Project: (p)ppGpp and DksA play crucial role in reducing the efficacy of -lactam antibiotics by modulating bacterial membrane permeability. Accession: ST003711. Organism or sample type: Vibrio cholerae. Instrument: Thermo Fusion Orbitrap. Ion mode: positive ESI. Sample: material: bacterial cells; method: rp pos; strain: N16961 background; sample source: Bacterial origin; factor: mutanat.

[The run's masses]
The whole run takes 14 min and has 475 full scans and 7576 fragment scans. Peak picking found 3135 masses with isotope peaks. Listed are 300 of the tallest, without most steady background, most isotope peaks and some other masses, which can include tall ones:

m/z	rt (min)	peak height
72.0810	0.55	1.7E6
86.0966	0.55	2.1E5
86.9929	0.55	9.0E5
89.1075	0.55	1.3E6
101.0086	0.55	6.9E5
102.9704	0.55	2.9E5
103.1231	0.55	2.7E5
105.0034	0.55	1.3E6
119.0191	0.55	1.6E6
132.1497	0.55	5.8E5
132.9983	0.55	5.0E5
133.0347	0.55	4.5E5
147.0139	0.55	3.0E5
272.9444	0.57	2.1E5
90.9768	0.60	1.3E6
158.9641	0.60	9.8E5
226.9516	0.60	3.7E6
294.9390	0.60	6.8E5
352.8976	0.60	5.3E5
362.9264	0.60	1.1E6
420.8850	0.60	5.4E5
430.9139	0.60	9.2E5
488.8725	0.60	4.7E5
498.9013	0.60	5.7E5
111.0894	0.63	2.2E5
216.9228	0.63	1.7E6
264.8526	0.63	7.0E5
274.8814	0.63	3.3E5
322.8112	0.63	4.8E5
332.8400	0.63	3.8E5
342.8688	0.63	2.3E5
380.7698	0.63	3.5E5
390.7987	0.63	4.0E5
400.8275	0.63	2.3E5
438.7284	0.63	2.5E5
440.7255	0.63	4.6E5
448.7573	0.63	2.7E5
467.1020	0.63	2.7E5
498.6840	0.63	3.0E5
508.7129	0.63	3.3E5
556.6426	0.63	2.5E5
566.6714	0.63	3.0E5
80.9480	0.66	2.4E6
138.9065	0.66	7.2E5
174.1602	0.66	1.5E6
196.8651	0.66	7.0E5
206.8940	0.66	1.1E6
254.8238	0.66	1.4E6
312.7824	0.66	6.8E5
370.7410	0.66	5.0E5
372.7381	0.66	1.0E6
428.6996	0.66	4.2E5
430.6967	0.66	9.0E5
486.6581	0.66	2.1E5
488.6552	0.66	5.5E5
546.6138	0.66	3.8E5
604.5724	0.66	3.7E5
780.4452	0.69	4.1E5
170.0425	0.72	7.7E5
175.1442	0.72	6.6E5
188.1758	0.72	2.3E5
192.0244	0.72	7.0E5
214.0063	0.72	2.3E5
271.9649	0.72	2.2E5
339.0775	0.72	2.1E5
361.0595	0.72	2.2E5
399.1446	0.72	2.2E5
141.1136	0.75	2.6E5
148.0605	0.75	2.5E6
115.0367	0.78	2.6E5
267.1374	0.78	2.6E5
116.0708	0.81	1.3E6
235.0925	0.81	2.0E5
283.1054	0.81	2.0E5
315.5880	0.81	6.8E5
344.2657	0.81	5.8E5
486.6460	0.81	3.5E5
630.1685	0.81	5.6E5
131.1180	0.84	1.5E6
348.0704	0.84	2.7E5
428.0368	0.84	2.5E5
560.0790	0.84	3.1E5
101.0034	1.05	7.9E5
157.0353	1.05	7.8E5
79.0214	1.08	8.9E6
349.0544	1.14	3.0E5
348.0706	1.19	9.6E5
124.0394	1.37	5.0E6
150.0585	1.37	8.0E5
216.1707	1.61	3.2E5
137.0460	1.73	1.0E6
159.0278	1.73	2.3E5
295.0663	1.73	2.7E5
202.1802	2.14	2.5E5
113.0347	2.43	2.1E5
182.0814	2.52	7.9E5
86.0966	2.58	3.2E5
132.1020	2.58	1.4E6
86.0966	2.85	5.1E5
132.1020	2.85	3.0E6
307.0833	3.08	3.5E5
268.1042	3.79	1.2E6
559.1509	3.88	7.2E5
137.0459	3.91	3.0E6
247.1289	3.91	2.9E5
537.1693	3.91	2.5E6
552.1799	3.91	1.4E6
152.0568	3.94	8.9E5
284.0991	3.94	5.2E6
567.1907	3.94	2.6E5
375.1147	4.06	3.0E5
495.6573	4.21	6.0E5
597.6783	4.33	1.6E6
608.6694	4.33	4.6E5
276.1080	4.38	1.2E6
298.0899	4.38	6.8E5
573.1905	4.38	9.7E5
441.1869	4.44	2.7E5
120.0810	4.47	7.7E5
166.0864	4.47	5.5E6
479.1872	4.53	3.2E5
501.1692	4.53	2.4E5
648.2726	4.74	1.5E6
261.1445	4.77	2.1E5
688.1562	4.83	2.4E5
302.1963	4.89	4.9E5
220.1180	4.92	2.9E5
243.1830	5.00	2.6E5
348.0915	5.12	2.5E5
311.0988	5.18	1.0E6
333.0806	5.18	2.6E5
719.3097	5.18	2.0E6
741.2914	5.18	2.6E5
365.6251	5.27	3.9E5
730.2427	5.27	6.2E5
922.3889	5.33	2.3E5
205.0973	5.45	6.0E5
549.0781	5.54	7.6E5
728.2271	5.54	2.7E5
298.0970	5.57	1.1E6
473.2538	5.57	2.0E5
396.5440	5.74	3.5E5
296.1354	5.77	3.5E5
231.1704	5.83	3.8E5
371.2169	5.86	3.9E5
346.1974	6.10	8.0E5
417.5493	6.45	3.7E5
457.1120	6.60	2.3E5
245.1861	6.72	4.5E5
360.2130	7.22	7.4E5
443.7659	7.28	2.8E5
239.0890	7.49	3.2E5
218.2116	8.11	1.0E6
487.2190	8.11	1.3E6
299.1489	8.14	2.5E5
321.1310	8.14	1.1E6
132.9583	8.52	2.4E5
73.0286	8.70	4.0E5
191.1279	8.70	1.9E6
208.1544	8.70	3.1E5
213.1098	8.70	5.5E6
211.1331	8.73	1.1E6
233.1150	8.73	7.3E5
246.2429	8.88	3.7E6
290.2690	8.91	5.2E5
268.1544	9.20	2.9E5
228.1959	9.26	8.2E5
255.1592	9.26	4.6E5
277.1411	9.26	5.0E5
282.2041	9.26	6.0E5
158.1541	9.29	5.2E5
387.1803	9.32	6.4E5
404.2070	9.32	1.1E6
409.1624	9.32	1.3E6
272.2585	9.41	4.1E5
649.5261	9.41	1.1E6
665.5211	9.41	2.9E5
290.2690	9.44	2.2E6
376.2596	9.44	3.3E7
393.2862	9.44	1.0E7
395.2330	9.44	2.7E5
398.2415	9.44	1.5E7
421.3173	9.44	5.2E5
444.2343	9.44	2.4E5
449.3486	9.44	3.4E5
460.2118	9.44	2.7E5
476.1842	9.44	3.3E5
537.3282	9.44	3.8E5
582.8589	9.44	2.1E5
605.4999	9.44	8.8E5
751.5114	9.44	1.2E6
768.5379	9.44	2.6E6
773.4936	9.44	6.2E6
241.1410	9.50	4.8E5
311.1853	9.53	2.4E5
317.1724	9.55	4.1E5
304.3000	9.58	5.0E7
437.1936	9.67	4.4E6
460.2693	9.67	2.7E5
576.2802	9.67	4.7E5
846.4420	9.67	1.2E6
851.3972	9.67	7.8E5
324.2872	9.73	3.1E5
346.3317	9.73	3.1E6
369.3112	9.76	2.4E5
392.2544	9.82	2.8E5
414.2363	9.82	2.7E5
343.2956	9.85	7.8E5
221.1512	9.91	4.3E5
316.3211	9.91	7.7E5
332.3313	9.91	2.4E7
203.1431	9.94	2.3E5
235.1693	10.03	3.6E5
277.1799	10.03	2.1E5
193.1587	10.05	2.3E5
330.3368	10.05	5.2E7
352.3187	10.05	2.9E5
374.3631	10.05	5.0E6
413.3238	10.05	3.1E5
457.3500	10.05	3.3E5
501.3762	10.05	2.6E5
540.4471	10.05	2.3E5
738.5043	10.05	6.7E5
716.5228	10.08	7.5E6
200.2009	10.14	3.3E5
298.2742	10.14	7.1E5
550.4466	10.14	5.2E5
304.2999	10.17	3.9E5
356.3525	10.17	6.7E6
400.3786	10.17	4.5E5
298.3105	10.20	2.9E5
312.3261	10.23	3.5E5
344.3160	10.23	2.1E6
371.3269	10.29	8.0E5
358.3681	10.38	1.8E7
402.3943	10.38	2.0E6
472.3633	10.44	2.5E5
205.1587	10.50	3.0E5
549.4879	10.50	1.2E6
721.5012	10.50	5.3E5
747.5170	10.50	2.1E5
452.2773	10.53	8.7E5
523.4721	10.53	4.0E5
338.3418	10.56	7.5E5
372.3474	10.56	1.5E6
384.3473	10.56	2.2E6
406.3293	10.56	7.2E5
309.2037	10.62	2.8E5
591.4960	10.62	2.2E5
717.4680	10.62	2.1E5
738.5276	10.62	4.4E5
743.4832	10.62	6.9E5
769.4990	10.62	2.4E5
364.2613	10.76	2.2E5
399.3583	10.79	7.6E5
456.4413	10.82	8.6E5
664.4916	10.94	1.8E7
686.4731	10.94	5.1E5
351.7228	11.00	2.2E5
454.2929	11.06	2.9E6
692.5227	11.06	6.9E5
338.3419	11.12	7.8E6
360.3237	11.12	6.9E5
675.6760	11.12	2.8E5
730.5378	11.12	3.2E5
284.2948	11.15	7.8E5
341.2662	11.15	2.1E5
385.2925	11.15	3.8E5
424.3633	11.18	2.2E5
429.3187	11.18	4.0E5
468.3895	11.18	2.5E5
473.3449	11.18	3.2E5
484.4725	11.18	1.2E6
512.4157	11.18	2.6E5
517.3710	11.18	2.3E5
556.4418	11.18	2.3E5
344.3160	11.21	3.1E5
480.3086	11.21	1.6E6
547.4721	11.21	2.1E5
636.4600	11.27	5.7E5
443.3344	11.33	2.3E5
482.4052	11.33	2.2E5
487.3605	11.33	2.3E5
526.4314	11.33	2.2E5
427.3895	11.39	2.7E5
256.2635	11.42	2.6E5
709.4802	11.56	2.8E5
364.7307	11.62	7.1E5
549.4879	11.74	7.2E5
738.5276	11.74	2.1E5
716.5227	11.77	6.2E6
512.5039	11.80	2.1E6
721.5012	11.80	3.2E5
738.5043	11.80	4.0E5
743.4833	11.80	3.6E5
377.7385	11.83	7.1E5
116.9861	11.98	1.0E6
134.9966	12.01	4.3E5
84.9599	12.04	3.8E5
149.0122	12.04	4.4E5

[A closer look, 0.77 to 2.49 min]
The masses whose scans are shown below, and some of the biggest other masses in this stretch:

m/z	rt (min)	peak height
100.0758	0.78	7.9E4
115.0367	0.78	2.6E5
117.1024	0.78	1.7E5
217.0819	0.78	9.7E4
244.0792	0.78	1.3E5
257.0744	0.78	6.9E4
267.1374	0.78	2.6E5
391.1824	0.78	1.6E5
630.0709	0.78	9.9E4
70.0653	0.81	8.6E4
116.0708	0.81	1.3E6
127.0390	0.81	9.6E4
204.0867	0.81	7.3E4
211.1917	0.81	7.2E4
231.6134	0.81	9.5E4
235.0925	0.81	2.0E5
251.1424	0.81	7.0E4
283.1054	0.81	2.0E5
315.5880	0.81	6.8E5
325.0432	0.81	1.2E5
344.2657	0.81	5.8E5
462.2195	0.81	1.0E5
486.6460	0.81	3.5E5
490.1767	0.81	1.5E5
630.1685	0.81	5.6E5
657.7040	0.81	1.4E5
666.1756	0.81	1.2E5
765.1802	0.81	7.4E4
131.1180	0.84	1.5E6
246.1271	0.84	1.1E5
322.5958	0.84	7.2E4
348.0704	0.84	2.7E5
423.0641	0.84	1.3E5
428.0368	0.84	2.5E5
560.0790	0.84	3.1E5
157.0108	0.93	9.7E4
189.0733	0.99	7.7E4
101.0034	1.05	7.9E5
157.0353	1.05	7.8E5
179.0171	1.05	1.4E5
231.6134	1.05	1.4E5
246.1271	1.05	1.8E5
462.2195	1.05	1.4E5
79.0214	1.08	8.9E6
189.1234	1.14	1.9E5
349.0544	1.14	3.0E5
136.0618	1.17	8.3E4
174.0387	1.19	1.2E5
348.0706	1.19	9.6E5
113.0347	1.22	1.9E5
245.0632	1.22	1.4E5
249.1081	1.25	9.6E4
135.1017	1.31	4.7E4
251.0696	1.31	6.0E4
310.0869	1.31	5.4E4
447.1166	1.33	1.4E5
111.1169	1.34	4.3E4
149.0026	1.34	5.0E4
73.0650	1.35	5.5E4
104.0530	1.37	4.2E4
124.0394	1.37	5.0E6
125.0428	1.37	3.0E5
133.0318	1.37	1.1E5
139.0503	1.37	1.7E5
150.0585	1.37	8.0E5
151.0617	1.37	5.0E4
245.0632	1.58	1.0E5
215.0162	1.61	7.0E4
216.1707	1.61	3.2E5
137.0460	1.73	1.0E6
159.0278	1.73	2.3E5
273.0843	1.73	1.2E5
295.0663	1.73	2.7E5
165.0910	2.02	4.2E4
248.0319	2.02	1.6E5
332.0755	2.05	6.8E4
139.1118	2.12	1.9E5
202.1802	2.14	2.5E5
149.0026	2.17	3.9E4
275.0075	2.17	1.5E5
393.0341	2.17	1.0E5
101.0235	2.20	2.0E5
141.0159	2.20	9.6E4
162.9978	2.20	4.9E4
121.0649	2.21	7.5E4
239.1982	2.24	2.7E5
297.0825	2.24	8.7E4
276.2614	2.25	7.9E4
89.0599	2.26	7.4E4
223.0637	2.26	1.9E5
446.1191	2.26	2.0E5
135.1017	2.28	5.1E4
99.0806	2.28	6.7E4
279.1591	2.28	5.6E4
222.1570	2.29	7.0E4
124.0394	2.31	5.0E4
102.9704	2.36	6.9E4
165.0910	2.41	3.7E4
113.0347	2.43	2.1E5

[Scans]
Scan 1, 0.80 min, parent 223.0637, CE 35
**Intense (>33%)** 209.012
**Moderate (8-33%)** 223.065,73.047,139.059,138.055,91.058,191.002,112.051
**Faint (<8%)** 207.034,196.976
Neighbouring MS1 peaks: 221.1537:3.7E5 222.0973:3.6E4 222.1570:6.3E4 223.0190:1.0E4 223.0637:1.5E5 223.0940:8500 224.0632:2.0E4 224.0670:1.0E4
Reads as metal adduct ion.

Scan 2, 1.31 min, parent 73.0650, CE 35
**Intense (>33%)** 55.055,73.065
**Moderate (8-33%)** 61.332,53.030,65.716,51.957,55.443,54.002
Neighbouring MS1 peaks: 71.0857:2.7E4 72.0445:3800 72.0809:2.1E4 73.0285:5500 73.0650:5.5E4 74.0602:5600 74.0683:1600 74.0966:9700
Composition C4H9O+; not identified further.

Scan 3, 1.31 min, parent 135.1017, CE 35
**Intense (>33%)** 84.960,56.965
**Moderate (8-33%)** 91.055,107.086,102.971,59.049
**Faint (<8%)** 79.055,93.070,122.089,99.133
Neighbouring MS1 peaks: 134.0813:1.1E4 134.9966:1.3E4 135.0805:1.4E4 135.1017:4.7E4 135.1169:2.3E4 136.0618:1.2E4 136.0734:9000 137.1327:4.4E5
Best ion formula, uncertain: C6H15O3+. Some main peaks are unassigned, so the spectrum may be mixed. The spectrum may be mixed.

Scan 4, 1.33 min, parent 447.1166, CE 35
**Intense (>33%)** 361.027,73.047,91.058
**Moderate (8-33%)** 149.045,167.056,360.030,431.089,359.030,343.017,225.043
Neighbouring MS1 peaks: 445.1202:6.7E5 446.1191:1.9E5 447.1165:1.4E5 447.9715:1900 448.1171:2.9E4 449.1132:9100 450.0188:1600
Small ions: 149.045 C5H9O5+.

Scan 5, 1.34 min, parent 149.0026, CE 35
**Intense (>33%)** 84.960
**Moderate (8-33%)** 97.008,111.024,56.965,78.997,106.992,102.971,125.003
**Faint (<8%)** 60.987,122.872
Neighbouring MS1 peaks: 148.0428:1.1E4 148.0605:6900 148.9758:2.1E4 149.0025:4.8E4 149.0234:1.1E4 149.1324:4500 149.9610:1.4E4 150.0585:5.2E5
Likely calcium adduct ion: CaC5H5N2O+. The spectrum may be mixed.

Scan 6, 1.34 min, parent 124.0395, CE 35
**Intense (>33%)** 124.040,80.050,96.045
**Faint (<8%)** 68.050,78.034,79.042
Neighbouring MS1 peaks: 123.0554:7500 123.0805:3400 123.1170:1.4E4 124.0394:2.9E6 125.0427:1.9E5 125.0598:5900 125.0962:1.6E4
[M+H]+ of C6H5NO2, probably nicotinic acid, O=C(O)c1cccnc1. Likely class: Pyridines and derivatives.
Annotated peaks: 124.040 precursor; 96.045 C5H6NO+ loss of CO; 80.050 C5H6N+ loss of CO2; 78.034 C5H4N+ loss of CH2O2; 68.050 C4H6N+ loss of C2O2
Structure candidates for C6H5NO2 [M+H]+, most likely first: nicotinic acid, O=C(O)c1cccnc1, p=0.75; Isonicotinic acid, O=C(O)c1ccncc1, p=0.07; 1,4-dihydrofuro[3,4-b]pyrrol-6-one, O=C1OCc2cc[nH]c21, p=0.03; none of these, p=0.15

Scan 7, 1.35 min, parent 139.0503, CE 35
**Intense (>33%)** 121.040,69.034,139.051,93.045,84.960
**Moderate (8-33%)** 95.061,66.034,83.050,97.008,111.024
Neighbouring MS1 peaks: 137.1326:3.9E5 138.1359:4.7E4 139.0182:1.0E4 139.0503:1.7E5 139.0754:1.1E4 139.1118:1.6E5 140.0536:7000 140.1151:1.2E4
[M+H]+ of C6H6N2O2, probably Urocanic acid, O=C(O)C=Cc1cnc[nH]1. The spectrum may be mixed.
Annotated peaks: 139.051 precursor; 121.040 C6H5N2O+ loss of H2O; 95.061 C5H7N2+ loss of CO2; 93.045 C5H5N2+ loss of CH2O2; 83.050 C5H7O+ loss of CN2O; 69.034 C4H5O+ loss of C2H2N2O; 66.034 C4H4N+ loss of C2H3NO2
Structure candidates for C6H6N2O2 [M+H]+, most likely first: Urocanic acid, O=C(O)C=Cc1cnc[nH]1, p=0.81; 2-(1H-pyrimidin-6-ylidene)acetic acid, O=C(O)C=C1C=CN=CN1, p=0.04; 3-pyrazol-1-ylprop-2-enoic acid, O=C(O)C=Cn1cccn1, p=0.03; none of these, p=0.12

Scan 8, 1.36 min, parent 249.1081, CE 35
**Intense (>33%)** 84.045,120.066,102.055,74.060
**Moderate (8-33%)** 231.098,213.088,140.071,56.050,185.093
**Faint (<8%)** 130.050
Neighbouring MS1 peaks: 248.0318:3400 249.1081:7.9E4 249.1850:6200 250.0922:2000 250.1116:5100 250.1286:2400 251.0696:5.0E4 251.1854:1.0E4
[M+H]+ of C9H16N2O6, probably gamma-glutamylthreonine, CC(O)C(NC(=O)CCC(N)C(=O)O)C(=O)O. Likely class: Carboxylic acids and derivatives.
Annotated peaks: 231.098 C9H15N2O5+ loss of H2O; 213.088 C9H13N2O4+ loss of 2 H2O; 185.093 C8H13N2O3+ loss of CH2O2 + H2O; 140.071 C7H10NO2+ loss of C2H7NO4; 130.050 C5H8NO3+ (piece *C(=O)CCC(N)C(=O)O); 120.066 C4H10NO3+ (piece *NC(C(=O)O)C(C)O); 102.055 C4H8NO2+ (piece *CCC(N)C(=O)O); 84.045 C4H6NO+ loss of C5H11NO5; 74.060 C3H8NO+ loss of C6H9NO5; 56.050 C3H6N+ loss of C6H11NO6
Structure candidates for C9H16N2O6 [M+H]+, most likely first: gamma-glutamylthreonine, CC(O)C(NC(=O)CCC(N)C(=O)O)C(=O)O, p=0.76; none of these, p=0.24

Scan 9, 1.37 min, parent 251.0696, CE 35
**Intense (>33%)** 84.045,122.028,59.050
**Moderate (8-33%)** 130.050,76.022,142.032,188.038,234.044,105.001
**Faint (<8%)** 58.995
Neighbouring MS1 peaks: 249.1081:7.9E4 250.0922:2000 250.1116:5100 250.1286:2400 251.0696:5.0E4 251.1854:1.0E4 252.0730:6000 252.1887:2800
[M+H]+, C8H14N2O5S, NC(CCC(=O)NC(CS)C(=O)O)C(=O)O, gamma-Glutamylcysteine [level 2]. Class: Organic acids and derivatives / Carboxylic acids and derivatives.
Annotated peaks: 234.044 C8H12NO5S+ loss of NH3; 188.038 C7H10NO3S+ loss of CH5NO2; 142.032 C6H8NOS+ loss of C2H7NO4; 130.050 C5H8NO3+ (piece *C(=O)CCC(N)C(=O)O); 122.028 C3H8NO2S+ loss of C5H7NO3; 105.001 C3H5O2S+ loss of C5H10N2O3; 84.045 C4H6NO+ loss of C4H9NO4S; 76.022 C2H6NS+ loss of C6H9NO5

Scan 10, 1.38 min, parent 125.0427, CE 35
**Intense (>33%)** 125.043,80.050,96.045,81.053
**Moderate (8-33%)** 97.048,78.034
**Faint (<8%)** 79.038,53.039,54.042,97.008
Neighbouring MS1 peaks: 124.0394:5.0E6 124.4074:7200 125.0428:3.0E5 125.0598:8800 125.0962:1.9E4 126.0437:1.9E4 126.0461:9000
[M+H]+ of C6H5NO2, probably nicotinic acid, O=C(O)c1cccnc1. Likely class: Pyridines and derivatives. What was isolated is the M+1 isotope of that ion.

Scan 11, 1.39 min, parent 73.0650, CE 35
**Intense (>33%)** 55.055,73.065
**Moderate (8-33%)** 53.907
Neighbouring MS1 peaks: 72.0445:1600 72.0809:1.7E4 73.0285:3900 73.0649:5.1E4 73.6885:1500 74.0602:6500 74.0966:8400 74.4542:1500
Composition C4H9O+; not identified further.
Annotated peaks: 73.065 precursor; 55.055 C4H7+ loss of H2O
Structure candidates for C4H8O [M+H]+, most likely first: 2-methylpropanal, CC(C)C=O, p=0.16; Butanone, CCC(C)=O, p=0.08; none of these, p=0.76

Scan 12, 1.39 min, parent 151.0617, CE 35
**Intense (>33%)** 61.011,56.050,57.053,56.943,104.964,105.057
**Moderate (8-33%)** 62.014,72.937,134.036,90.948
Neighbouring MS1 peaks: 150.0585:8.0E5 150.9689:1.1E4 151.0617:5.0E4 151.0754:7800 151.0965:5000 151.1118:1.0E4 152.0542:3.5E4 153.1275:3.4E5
Composition C5H12NO2S+; not identified further. What was isolated is the M+1 isotope of that ion.

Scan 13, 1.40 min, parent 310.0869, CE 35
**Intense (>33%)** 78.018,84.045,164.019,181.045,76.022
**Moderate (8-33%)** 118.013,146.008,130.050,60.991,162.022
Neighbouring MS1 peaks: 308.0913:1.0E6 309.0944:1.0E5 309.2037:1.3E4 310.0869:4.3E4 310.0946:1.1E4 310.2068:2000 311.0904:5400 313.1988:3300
Neutral losses: C5H7NO3 to 181.045. Small ions: 130.050 C5H8NO3+, 84.045 C4H6NO+. Possible markers: 84.045 (glutamate or glutamine fragment).

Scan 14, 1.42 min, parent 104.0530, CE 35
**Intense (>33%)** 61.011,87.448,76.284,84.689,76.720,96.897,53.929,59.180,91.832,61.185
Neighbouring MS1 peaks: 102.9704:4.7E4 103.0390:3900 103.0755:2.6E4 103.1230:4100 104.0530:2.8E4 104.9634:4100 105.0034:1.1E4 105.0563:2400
Best ion formula, uncertain: C4H10NS+. May be an in-source fragment. Some main peaks are unassigned, so the spectrum may be mixed.

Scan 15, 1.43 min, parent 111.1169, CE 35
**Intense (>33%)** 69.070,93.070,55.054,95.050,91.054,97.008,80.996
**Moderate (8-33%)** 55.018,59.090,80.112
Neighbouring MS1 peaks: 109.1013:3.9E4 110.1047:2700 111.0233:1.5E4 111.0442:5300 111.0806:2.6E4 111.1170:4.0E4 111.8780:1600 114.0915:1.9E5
Composition C8H15+; not identified further. This scan alone may not settle the call. Some main peaks are unassigned, so the spectrum may be mixed. The spectrum may be mixed.

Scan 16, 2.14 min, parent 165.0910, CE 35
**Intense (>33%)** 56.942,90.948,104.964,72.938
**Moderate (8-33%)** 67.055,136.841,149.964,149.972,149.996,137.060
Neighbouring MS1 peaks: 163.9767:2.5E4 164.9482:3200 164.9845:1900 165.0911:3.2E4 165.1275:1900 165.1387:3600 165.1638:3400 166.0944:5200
Best ion formula, uncertain: C10H13O2+. This scan alone may not settle the call. Some main peaks are unassigned, so the spectrum may be mixed.

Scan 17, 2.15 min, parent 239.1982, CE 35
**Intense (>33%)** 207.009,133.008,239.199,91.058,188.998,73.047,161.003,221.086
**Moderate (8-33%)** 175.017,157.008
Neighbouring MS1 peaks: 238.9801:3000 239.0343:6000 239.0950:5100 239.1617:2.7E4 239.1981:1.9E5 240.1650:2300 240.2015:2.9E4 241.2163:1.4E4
Reads as siloxane background ion. This scan alone may not settle the call.

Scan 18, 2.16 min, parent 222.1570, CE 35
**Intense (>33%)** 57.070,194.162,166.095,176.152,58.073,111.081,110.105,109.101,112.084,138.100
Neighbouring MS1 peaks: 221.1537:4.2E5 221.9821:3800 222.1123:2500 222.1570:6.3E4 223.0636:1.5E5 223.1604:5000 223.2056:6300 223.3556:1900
Composition C14H21O2+; not identified further. What was isolated is the M+1 isotope of that ion.

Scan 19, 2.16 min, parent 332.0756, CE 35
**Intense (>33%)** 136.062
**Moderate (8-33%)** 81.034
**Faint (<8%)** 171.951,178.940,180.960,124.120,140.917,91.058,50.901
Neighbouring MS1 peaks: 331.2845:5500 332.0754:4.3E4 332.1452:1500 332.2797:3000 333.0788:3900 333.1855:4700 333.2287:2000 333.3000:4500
[M+H]+ of C10H14N5O6P, probably Deoxyadenosine monophosphate, Nc1ncnc2c1ncn2C1CC(O)C(COP(=O)(O)O)O1.
Annotated peaks: 136.062 C5H6N5+ protonated adenine; 81.034 C5H5O+
Structure candidates for C10H14N5O6P [M+H]+, most likely first: Deoxyadenosine monophosphate, Nc1ncnc2c1ncn2C1CC(O)C(COP(=O)(O)O)O1, p=0.71; none of these, p=0.29

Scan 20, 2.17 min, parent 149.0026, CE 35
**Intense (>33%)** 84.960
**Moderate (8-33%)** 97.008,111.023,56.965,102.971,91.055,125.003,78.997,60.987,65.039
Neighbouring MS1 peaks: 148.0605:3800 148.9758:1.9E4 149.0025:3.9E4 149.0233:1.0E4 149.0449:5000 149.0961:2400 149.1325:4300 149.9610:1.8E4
Likely calcium adduct ion: CaC5H5N2O+. The spectrum may be mixed.

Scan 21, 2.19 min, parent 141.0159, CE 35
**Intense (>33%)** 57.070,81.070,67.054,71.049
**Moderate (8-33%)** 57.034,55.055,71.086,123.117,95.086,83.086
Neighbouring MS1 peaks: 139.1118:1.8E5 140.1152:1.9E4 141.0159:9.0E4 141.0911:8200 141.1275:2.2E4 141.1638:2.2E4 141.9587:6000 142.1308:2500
Small ions: 57.034 C3H5O+.

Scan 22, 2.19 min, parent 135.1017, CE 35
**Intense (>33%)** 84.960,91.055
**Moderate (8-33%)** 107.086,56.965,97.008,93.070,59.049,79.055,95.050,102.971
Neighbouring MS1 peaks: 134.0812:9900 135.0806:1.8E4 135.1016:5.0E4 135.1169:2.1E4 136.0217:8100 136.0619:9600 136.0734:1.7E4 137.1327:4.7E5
Best ion formula, uncertain: C6H15O3+. Some main peaks are unassigned, so the spectrum may be mixed. The spectrum may be mixed.

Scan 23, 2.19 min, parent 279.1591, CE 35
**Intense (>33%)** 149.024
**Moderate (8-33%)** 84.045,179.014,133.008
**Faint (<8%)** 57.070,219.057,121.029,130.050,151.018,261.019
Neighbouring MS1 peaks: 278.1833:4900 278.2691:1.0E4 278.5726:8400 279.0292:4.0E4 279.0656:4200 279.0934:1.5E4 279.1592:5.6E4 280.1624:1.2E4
[M+H]+ of C16H22O4; a weak lead is Dibutyl phthalate, CCCCOC(=O)c1ccccc1C(=O)OCCCC or something close to it. Likely class: Benzene and substituted derivatives. This scan alone may not settle the call. The spectrum may be mixed.
Annotated peaks: 149.024 C8H5O3+ loss of C8H18O; 121.029 C7H5O2+ loss of C9H18O2; 57.070 C4H9+
Structure candidates for C16H22O4 [M+H]+, most likely first: Dibutyl phthalate, CCCCOC(=O)c1ccccc1C(=O)OCCCC, p=0.32; O=C1CCC2(CC1)OOC1(O2)C2CC3CC(C2)CC1C3, p=0.23; Diisobutyl phthalate, CC(C)COC(=O)c1ccccc1C(=O)OCC(C)C, p=0.07; Octyl hydrogen phthalate, CCCCCCCCOC(=O)c1ccccc1C(=O)O, p=0.05; Butyl isobutyl phthalate, CCCCOC(=O)c1ccccc1C(=O)OCC(C)C, p=0.04; none of these, p=0.29

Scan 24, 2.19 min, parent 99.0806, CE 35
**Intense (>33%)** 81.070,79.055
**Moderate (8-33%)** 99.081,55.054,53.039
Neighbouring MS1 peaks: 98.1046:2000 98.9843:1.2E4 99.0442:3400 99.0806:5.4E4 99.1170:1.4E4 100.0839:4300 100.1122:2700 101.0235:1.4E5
C6H11O+; most likely C6H10O as [M+H]+. No structure assigned.
Annotated peaks: 99.081 precursor; 81.070 C6H9+ loss of H2O; 55.054 C4H7+ loss of C2H4O; 53.039 C4H5+ loss of C2H6O
Structure candidates for C6H10O [M+H]+, most likely first: Cyclohexanone, O=C1CCCCC1, p=0.21; 3-methylcyclopentanone, CC1CCC(=O)C1, p=0.08; 4-hexen-3-one, CC=CC(=O)CC, p=0.07; none of these, p=0.64

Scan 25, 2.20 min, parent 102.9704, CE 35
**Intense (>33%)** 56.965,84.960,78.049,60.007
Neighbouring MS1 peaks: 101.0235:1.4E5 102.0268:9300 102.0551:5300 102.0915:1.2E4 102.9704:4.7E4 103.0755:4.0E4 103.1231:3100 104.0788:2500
Reads as inorganic or metal-containing ion.

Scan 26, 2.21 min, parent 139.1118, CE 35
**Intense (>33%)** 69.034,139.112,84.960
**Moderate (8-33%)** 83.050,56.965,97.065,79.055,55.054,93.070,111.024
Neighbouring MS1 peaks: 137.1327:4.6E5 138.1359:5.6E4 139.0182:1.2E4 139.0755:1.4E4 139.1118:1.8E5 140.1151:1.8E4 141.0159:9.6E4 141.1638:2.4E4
C9H15O+; most likely C9H14O as [M+H]+. No structure assigned. Likely class: Organooxygen compounds.
Annotated peaks: 139.112 precursor; 97.065 C6H9O+ loss of C3H6; 93.070 C7H9+ loss of C2H6O; 83.050 C5H7O+ loss of C4H8; 79.055 C6H7+ loss of C3H8O; 69.034 C4H5O+ loss of C5H10; 55.054 C4H7+ loss of C5H8O
Structure candidates for C9H14O [M+H]+, most likely first: Isophorone, CC1=CC(=O)CC(C)(C)C1, p=0.49; 3,4,5-trimethylcyclohex-2-en-1-one, CC1=CC(=O)CC(C)C1C, p=0.09; 3,5-dimethylcyclohept-2-en-1-one, CC1=CC(=O)CCC(C)C1, p=0.05; 5-ethyl-3-methylcyclohex-2-en-1-one, CCC1CC(=O)C=C(C)C1, p=0.05; none of these, p=0.32

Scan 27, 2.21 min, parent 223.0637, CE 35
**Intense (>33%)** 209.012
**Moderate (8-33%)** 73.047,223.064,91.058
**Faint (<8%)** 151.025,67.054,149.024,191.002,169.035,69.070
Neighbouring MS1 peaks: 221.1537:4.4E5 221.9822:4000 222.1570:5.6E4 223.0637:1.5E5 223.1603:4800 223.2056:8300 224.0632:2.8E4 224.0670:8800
Reads as metal adduct ion.

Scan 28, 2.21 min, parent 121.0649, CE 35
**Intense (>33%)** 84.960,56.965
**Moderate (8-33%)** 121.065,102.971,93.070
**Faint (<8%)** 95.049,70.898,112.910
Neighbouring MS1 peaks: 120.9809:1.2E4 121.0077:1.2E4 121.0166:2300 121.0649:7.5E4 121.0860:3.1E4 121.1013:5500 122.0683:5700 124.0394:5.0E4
Best ion formula, uncertain: C8H9O+. May be an in-source fragment. Some main peaks are unassigned, so the spectrum may be mixed.

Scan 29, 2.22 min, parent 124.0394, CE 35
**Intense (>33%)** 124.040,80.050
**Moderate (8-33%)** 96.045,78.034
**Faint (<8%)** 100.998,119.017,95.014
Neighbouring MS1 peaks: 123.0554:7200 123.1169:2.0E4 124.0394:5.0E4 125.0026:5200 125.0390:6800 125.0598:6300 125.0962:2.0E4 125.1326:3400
[M+H]+ of C6H5NO2; best candidate, uncertain: nicotinic acid, O=C(O)c1cccnc1. Likely class: Pyridines and derivatives.
Annotated peaks: 124.040 precursor; 96.045 C5H6NO+ loss of CO; 95.014 C5H3O2+ loss of CH3N; 80.050 C5H6N+ loss of CO2; 78.034 C5H4N+ loss of CH2O2
Structure candidates for C6H5NO2 [M+H]+, most likely first: nicotinic acid, O=C(O)c1cccnc1, p=0.68; none of these, p=0.32

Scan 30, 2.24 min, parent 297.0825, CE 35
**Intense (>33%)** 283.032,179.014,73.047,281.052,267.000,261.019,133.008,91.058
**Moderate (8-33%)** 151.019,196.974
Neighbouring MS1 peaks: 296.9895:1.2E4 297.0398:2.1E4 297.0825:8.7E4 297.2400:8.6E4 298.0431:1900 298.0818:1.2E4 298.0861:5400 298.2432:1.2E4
Reads as siloxane background ion. This scan alone may not settle the call. The spectrum may be mixed.

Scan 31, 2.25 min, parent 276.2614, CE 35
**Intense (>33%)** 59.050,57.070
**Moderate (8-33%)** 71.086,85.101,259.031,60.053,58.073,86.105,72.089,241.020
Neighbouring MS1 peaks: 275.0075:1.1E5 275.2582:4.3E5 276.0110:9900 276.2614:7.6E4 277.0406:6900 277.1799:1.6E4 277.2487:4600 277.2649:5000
C16H35O3+; most likely C16H34O3 as [M+H]+. No structure assigned. What was isolated is the M+1 isotope of that ion.

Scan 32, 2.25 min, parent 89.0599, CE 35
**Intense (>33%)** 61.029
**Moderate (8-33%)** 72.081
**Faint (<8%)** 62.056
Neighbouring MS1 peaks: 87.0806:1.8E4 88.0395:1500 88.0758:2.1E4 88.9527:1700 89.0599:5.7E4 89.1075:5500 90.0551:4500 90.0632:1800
C4H9O2+; most likely C4H8O2 as [M+H]+. No structure assigned.
Annotated peaks: 61.029 C2H5O2+ loss of C2H4
Structure candidates for C4H8O2 [M+H]+, most likely first: Ethyl acetate, CCOC(C)=O, p=0.36; Isopropyl formate, CC(C)OC=O, p=0.10; none of these, p=0.54

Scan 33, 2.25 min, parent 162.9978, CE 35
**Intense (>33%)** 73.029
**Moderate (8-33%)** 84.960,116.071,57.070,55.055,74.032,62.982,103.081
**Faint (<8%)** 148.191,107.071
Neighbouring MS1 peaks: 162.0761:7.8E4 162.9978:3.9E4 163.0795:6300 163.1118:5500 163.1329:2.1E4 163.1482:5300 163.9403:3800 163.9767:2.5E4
Unassigned. The spectrum may be mixed.

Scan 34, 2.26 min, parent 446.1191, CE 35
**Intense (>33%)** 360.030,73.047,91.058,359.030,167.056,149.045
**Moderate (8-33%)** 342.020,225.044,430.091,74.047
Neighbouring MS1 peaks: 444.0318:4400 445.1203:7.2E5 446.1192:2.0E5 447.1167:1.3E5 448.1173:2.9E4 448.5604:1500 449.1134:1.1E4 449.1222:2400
Reads as siloxane background ion.

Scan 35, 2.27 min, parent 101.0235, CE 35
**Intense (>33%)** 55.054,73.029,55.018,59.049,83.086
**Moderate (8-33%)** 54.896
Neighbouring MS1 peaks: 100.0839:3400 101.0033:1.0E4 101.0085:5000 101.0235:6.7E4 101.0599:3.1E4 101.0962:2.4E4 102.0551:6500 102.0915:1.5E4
Composition C4H5O3+; not identified further. Some main peaks are unassigned, so the spectrum may be mixed. The spectrum may be mixed.

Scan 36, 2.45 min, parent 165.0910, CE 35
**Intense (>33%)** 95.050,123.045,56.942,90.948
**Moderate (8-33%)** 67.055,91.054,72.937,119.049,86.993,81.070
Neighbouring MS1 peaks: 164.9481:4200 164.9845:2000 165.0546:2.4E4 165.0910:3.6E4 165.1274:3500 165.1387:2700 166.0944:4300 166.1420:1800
Composition C10H13O2+; not identified further.
Annotated peaks: 123.045 C7H7O2+ loss of C3H6; 119.049 C8H7O+ loss of C2H6O; 95.050 C6H7O+ loss of C4H6O; 91.054 C7H7+ loss of C3H6O2; 81.070 C6H9+ loss of C4H4O2; 67.055 C5H7+ loss of C5H6O2

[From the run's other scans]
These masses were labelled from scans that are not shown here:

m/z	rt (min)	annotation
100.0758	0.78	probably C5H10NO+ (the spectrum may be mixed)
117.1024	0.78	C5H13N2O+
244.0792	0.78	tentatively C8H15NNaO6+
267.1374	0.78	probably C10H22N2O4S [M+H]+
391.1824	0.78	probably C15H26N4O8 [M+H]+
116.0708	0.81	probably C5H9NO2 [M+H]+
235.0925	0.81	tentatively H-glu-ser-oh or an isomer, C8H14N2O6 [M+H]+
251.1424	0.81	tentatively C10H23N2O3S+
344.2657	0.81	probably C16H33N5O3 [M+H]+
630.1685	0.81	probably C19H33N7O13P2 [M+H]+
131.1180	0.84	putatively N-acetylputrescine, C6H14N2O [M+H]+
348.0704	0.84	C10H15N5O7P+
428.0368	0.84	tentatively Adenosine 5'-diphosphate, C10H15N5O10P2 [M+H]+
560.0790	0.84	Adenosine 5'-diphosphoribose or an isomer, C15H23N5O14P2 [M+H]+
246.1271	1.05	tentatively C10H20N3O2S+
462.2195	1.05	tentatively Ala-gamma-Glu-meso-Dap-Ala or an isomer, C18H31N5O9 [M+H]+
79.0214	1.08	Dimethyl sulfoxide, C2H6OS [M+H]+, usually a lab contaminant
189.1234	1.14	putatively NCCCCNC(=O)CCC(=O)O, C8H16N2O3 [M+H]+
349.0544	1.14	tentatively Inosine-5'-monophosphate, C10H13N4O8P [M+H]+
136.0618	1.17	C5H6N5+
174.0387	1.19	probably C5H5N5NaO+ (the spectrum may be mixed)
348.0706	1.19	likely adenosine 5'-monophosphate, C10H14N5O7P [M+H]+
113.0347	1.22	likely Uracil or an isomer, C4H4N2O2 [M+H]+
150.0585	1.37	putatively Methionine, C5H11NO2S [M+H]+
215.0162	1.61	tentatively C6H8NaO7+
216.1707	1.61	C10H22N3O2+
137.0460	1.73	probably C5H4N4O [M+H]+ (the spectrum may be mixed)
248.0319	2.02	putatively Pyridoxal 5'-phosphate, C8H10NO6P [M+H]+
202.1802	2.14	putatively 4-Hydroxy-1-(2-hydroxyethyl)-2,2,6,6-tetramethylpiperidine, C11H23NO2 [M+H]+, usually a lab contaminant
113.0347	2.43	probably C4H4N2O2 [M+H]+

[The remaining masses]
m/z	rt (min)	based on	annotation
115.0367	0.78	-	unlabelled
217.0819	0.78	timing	probably [M+H-H2O]+ of the molecule that gives 235.0925 (tentatively H-glu-ser-oh or an isomer)
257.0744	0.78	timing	probably [M+Na]+ of the molecule that gives 235.0925 (tentatively H-glu-ser-oh or an isomer)
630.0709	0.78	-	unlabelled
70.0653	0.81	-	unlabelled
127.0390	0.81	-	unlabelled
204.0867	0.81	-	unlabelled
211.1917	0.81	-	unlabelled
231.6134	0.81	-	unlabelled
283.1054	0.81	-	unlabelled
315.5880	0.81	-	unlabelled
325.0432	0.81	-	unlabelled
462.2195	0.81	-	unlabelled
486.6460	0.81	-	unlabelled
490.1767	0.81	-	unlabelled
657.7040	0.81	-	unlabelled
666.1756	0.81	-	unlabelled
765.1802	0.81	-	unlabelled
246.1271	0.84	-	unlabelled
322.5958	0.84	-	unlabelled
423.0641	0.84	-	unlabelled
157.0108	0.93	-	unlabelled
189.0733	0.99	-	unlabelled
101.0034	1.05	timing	probably [M+Na]+ of the molecule that gives 79.0214 (Dimethyl sulfoxide), usually a lab contaminant
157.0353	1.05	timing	probably [2M+H]+ of the molecule that gives 79.0214 (Dimethyl sulfoxide), usually a lab contaminant
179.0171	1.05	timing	probably [2M+Na]+ of the molecule that gives 79.0214 (Dimethyl sulfoxide), usually a lab contaminant
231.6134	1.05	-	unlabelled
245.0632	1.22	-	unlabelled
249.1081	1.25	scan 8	likely gamma-glutamylthreonine, C9H16N2O6 [M+H]+
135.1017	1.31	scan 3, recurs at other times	tentatively C6H15O3+ (the spectrum may be mixed) (perhaps background, or a peak's tail)
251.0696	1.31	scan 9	putatively gamma-Glutamylcysteine, C8H14N2O5S [M+H]+
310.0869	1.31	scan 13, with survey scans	probably an isotope peak of 308.0913
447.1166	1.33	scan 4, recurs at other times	unlabelled (perhaps background, or a peak's tail)
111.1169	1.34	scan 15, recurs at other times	probably C8H15+ (the spectrum may be mixed) (perhaps background, or a peak's tail)
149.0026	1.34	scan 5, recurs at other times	probably a calcium adduct ion (perhaps background, or a peak's tail)
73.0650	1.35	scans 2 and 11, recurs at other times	probably C4H9O+ (perhaps background, or a peak's tail)
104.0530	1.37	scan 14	tentatively C4H10NS+ (the spectrum may be mixed)
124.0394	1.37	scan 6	likely nicotinic acid, C6H5NO2 [M+H]+
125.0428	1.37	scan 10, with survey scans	probably an isotope peak of 124.0394
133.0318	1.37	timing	probably [M+H-NH3]+ of the molecule that gives 150.0585 (putatively Methionine)
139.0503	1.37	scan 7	likely Urocanic acid, C6H6N2O2 [M+H]+ (the spectrum may be mixed)
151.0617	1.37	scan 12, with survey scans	probably an isotope peak of 150.0585
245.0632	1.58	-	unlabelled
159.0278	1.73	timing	probably [M+Na]+ of the molecule that gives 137.0460 (C5H4N4O)
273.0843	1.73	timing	probably [2M+H]+ of the molecule that gives 137.0460 (C5H4N4O)
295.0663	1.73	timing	probably [2M+Na]+ of the molecule that gives 137.0460 (C5H4N4O)
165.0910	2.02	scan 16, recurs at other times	tentatively C10H13O2+ (the spectrum may be mixed) (perhaps background, or a peak's tail)
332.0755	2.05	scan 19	likely Deoxyadenosine monophosphate, C10H14N5O6P [M+H]+
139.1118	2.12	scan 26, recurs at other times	probably C9H14O [M+H]+ (perhaps background, or a peak's tail)
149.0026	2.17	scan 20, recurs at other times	probably a calcium adduct ion (perhaps background, or a peak's tail)
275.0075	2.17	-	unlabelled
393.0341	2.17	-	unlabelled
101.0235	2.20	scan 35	probably C4H5O3+ (the spectrum may be mixed)
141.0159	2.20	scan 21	unlabelled
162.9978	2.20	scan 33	unlabelled
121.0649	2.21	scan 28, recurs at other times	tentatively C8H9O+ (the spectrum may be mixed) (perhaps background, or a peak's tail)
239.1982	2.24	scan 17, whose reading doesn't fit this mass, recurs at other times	unlabelled (perhaps background, or a peak's tail)
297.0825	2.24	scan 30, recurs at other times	probably a siloxane background ion (perhaps background, or a peak's tail)
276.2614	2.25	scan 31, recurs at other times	perhaps an isotope peak of C16H35O3+ (perhaps background, or a peak's tail)
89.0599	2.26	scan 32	probably C4H8O2 [M+H]+
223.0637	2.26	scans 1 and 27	probably a metal adduct ion
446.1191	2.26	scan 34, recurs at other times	probably a siloxane background ion (perhaps background, or a peak's tail)
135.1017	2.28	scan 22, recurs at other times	tentatively C6H15O3+ (the spectrum may be mixed) (perhaps background, or a peak's tail)
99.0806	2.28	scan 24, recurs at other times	probably C6H10O [M+H]+ (perhaps background, or a peak's tail)
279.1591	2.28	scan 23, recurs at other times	tentatively Dibutyl phthalate or an isomer, C16H22O4 [M+H]+ (the spectrum may be mixed), usually a lab contaminant (perhaps background, or a peak's tail)
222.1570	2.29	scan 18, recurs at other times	perhaps an isotope peak of C14H21O2+ (perhaps background, or a peak's tail)
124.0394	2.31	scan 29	tentatively nicotinic acid, C6H5NO2 [M+H]+
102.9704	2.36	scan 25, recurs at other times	probably an inorganic or metal-containing ion (perhaps background, or a peak's tail)
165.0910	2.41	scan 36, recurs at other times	C10H13O2+ (perhaps background, or a peak's tail)

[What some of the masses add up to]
- At 0.81 min, 3 masses probably come from one molecule, tentatively H-glu-ser-oh or an isomer (C8H14N2O6): 235.0925 [M+H]+, 257.0744 [M+Na]+ and 217.0819 [M+H-H2O]+.
- At 1.08 min, 4 masses probably come from one molecule, Dimethyl sulfoxide (C2H6OS), usually a lab contaminant: 79.0214 [M+H]+, 101.0034 [M+Na]+, 157.0353 [2M+H]+ and 179.0171 [2M+Na]+.
- At 1.37 min, 2 masses probably come from one molecule, putatively Methionine (C5H11NO2S): 150.0585 [M+H]+ and 133.0318 [M+H-NH3]+.
- At 1.73 min, 4 masses probably come from one molecule, C5H4N4O: 137.0460 [M+H]+, 159.0278 [M+Na]+, 273.0843 [2M+H]+ and 295.0663 [2M+Na]+.